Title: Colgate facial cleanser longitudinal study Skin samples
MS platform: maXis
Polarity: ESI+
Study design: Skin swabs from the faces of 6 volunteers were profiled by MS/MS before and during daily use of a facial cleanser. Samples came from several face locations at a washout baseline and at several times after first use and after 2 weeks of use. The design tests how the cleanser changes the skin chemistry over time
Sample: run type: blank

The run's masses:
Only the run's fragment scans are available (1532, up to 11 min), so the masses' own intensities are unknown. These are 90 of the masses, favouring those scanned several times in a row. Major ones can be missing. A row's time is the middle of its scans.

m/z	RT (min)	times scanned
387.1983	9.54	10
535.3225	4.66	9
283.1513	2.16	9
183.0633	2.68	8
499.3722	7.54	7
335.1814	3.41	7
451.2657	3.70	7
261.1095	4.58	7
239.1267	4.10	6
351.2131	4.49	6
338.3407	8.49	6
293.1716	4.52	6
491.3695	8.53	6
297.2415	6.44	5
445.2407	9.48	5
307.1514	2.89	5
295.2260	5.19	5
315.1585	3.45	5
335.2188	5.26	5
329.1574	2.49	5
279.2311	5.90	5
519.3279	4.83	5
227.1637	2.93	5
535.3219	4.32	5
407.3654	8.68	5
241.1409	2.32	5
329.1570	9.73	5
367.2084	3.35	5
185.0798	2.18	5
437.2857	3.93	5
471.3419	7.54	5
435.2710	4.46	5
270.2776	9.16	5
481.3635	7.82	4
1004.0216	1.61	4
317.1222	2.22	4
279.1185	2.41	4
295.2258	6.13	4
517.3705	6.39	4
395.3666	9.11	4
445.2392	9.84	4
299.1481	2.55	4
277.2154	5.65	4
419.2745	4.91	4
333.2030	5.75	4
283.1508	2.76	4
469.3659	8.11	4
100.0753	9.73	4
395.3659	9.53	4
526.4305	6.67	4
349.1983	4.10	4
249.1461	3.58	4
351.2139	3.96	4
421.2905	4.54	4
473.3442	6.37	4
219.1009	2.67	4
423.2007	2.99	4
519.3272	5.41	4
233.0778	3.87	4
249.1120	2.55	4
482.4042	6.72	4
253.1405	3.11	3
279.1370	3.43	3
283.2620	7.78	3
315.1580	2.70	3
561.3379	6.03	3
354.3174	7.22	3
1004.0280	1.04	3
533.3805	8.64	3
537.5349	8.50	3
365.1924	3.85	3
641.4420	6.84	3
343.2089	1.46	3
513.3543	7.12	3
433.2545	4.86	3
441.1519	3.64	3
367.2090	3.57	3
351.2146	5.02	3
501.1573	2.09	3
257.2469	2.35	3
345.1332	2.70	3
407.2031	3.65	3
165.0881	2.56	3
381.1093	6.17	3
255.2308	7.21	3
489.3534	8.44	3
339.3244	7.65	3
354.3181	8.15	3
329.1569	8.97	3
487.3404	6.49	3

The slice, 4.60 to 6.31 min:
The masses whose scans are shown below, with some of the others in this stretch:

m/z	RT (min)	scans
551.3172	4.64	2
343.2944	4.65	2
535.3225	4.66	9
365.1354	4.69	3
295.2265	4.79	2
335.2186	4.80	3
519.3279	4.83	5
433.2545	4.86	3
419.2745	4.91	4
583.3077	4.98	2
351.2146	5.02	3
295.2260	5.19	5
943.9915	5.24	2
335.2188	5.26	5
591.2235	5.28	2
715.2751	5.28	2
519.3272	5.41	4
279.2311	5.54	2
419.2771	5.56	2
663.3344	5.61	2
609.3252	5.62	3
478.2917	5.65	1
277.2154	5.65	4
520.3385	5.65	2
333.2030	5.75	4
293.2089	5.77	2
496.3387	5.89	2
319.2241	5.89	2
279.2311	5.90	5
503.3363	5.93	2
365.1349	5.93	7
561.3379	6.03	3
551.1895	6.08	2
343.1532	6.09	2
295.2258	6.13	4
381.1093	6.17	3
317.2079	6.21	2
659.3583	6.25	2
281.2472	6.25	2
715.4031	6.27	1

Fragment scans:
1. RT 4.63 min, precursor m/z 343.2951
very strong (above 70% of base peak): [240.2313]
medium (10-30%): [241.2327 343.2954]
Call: Ion formula C19H39N2O3+; adduct and structure open. Likely class: Carboxylic acids and derivatives.
Annotated peaks:
- 240.2313: C15H30NO+ loss of C4H9NO2
- 343.2954: C19H39N2O3+ (precursor)

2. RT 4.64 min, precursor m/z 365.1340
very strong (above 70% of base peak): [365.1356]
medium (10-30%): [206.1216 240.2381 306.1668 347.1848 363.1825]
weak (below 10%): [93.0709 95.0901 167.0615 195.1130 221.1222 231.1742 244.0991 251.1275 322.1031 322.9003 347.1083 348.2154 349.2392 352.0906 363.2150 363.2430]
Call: Best ion formula, uncertain: C20H22NaO5+. Another ion of the same compound would help confirm this.

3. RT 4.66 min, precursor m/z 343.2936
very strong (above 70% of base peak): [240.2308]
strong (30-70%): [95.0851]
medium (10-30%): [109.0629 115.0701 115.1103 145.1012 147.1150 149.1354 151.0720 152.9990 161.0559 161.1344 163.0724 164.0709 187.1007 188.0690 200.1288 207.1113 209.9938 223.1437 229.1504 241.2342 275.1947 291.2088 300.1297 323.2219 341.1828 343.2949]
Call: Best ion formula, uncertain: C19H39N2O3+. Some main peaks are unassigned, so the spectrum may be mixed.

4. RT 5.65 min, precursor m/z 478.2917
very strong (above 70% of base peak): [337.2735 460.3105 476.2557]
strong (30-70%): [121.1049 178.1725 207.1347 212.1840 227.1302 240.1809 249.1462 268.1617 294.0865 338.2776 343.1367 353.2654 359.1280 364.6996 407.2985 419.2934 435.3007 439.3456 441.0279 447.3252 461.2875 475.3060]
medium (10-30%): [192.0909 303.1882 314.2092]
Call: Level 3: LPE 18:2 | C23H44NO7P | [M+H]+.
Annotated peaks:
- 249.1462: C15H21O3+
- 337.2735: C21H37O3+ loss of C2H8NO4P
- 353.2654: C21H37O4+ loss of C2H8NO3P
- 419.2934: C22H44O5P+ loss of CHNO2

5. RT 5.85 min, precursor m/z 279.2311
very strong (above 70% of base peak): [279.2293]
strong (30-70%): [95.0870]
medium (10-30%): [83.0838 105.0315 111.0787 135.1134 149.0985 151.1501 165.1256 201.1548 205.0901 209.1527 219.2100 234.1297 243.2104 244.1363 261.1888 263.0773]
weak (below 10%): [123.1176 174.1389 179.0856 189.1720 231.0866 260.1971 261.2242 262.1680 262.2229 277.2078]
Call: Ion C18H31O2+, likely [M+H]+ of C18H30O2; structure open.

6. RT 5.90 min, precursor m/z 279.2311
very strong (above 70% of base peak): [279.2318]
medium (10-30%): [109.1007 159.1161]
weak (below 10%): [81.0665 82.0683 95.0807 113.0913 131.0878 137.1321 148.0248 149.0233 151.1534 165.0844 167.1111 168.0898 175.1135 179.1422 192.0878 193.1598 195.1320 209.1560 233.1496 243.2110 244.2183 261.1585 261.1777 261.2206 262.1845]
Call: Ion C18H31O2+, likely [M+H]+ of C18H30O2; structure open.

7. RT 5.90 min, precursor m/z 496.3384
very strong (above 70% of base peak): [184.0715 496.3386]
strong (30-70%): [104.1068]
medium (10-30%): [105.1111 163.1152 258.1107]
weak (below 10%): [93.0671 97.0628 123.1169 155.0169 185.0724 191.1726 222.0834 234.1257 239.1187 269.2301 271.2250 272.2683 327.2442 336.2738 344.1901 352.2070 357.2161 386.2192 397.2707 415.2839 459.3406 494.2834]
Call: Level 3: LPC 16:0 | C24H50NO7P | [M+H]+.
Annotated peaks:
- 104.1068: C5H14NO+
- 123.1169: C9H15+
- 184.0715: C5H15NO4P+
- 271.2250: C16H31O3+
- 397.2707: C19H42O6P+ loss of C5H9NO
- 496.3386: C24H51NO7P+ (precursor)

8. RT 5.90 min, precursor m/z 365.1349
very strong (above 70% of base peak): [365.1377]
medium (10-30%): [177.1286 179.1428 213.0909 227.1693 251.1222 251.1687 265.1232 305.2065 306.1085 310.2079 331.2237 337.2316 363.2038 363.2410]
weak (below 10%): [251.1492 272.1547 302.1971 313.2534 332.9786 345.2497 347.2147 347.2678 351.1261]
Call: Best ion formula, uncertain: C20H22NaO5+. Another ion of the same compound would help confirm this.

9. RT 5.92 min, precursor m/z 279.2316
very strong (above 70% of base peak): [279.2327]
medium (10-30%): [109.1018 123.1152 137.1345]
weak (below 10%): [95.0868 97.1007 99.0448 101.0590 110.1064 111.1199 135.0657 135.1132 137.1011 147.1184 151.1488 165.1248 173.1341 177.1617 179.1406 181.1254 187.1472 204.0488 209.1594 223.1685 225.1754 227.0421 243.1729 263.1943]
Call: Ion formula C18H31O2+; adduct and structure open.

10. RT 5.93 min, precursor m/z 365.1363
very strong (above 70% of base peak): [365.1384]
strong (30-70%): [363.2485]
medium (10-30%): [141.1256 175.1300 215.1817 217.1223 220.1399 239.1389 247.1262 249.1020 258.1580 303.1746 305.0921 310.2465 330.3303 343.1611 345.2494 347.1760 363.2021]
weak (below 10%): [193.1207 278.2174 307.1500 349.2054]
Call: Best ion formula, uncertain: C20H22NaO5+. Another ion of the same compound would help confirm this. Some main peaks are unassigned, so the spectrum may be mixed.

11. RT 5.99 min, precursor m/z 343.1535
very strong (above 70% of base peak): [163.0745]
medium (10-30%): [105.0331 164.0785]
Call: [M+H]+ of C20H22O5; best candidate, uncertain: Di(propylene glycol) dibenzoate, CC(COCC(C)OC(=O)c1ccccc1)OC(=O)c1ccccc1. Likely class: Benzene and substituted derivatives.
Annotated peaks:
- 105.0331: C7H5O+
- 163.0745: C10H11O2+ loss of C10H12O3
Possible structures for C20H22O5 [M+H]+ (probability):
- Di(propylene glycol) dibenzoate, CC(COCC(C)OC(=O)c1ccccc1)OC(=O)c1ccccc1 (0.61)
- 2-(2-benzoyloxypropoxy)propyl benzoate, CC(COC(=O)c1ccccc1)OCC(C)OC(=O)c1ccccc1 (0.11)
- 3-(3-benzoyloxypropoxy)propyl benzoate, O=C(OCCCOCCCOC(=O)c1ccccc1)c1ccccc1 (0.10)
- 2-(1-benzoyloxypropan-2-yloxy)propyl benzoate, CC(COC(=O)c1ccccc1)OC(C)COC(=O)c1ccccc1 (0.09)
- other (0.09)

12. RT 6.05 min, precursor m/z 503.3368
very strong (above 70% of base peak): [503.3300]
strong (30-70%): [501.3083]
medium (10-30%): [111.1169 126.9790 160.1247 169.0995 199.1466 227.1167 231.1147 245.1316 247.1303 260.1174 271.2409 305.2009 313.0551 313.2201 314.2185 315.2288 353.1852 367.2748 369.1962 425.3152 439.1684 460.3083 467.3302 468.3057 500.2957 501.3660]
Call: Best ion formula, uncertain: C28H48NaO6+. Another ion of the same compound would help confirm this.

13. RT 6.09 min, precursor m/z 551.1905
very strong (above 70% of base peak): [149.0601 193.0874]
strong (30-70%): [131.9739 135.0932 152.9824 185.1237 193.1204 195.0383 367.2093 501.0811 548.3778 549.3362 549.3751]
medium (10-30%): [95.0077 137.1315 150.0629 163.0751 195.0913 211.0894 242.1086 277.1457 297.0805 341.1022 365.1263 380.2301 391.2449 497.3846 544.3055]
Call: Ion formula C30H31O10+; adduct and structure open. A better scan would help confirm this. Some main peaks are unassigned, so the spectrum may be mixed.

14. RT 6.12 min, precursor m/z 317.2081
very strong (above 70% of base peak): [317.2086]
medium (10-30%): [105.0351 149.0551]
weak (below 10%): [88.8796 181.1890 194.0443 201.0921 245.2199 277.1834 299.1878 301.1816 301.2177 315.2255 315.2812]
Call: Best ion formula, uncertain: C20H29O3+. A better scan would help confirm this.

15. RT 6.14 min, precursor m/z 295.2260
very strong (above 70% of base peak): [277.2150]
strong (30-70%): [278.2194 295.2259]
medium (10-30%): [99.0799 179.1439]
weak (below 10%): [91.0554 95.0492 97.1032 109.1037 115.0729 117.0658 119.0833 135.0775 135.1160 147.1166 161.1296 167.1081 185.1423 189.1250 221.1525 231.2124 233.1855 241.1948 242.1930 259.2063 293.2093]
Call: Ion C18H31O3+, likely [M+H]+ of C18H30O3; structure open.
Annotated peaks:
- 91.0554: C7H7+
- 99.0799: C6H11O+ loss of C12H20O2
- 179.1439: C12H19O+ loss of C6H12O2
- 221.1525: C14H21O2+ loss of C4H10O
- 241.1948: C18H25+ loss of 3 H2O
- 259.2063: C18H27O+ loss of 2 H2O
- 277.2150: C18H29O2+ loss of H2O
- 295.2259: C18H31O3+ (precursor)

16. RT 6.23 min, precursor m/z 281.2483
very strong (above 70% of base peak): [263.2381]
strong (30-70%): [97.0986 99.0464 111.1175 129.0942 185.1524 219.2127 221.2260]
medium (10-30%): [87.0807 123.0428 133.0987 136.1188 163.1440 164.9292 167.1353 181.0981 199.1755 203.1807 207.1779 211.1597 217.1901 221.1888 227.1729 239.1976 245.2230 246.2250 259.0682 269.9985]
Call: Tentatively the lipid FA 18:2 (C18H32O2, [M+H]+).

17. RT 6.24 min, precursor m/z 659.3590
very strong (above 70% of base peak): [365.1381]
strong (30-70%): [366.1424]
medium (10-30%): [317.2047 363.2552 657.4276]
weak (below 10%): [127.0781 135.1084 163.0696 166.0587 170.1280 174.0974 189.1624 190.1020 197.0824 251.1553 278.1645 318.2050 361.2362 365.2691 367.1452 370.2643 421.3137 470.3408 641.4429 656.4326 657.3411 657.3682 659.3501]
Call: Best ion formula, uncertain: C41H47N4O4+.
Annotated peaks:
- 170.1280: C8H16N3O+
- 189.1624: C14H21+
- 197.0824: C11H9N4+
- 251.1553: C17H19N2+
- 278.1645: C18H20N3+
- 318.2050: C19H28NO3+
- 365.1381: C23H17N4O+

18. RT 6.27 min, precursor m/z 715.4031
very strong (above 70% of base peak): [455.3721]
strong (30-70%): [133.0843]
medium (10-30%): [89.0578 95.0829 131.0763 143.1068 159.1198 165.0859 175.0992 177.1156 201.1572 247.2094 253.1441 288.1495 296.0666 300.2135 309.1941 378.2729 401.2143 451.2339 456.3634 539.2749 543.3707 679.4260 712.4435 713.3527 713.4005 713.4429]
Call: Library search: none. No confident formula. Losses from the precursor: HCl to 679.4260.

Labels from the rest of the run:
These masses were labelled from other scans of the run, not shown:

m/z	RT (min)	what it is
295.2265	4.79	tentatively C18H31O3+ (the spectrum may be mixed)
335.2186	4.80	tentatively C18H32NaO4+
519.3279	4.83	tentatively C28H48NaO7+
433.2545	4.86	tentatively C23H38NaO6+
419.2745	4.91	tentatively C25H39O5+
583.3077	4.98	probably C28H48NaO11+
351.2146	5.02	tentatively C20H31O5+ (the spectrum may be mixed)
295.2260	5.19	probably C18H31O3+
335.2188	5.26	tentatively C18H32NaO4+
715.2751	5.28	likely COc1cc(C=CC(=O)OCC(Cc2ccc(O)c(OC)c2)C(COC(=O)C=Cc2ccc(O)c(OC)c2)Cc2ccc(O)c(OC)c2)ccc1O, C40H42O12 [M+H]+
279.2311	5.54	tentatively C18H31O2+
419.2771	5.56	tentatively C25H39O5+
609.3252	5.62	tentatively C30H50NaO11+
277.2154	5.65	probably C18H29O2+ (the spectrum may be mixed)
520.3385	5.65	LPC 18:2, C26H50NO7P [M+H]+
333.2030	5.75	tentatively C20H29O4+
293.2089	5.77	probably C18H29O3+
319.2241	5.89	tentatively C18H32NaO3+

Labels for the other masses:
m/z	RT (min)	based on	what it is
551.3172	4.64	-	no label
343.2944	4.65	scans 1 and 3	C19H39N2O3+
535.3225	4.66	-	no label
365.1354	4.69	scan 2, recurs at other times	tentatively C20H22NaO5+ (perhaps background, or a peak's tail)
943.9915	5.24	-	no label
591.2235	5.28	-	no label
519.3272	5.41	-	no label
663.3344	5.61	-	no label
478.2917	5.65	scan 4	LPE 18:2, C23H44NO7P [M+H]+
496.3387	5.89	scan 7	LPC 16:0, C24H50NO7P [M+H]+
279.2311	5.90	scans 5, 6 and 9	probably C18H30O2 [M+H]+
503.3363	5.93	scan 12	tentatively C28H48NaO6+
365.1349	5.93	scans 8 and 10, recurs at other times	tentatively C20H22NaO5+ (perhaps background, or a peak's tail)
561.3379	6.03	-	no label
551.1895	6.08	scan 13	probably C30H31O10+ (the spectrum may be mixed)
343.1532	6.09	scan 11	tentatively Di(propylene glycol) dibenzoate, C20H22O5 [M+H]+, usually a lab contaminant
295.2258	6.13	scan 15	probably C18H30O3 [M+H]+
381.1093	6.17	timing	probably [M+K]+ of the molecule that gives 343.1532 (tentatively Di(propylene glycol) dibenzoate), usually a lab contaminant
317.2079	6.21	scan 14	tentatively C20H29O3+
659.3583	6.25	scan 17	tentatively C41H47N4O4+
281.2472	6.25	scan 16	tentatively FA 18:2, C18H32O2 [M+H]+
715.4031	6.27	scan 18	no label

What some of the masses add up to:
- At 6.09 min, 2 masses probably come from one molecule, tentatively Di(propylene glycol) dibenzoate (C20H22O5), usually a lab contaminant: 343.1532 [M+H]+ and 381.1093 [M+K]+.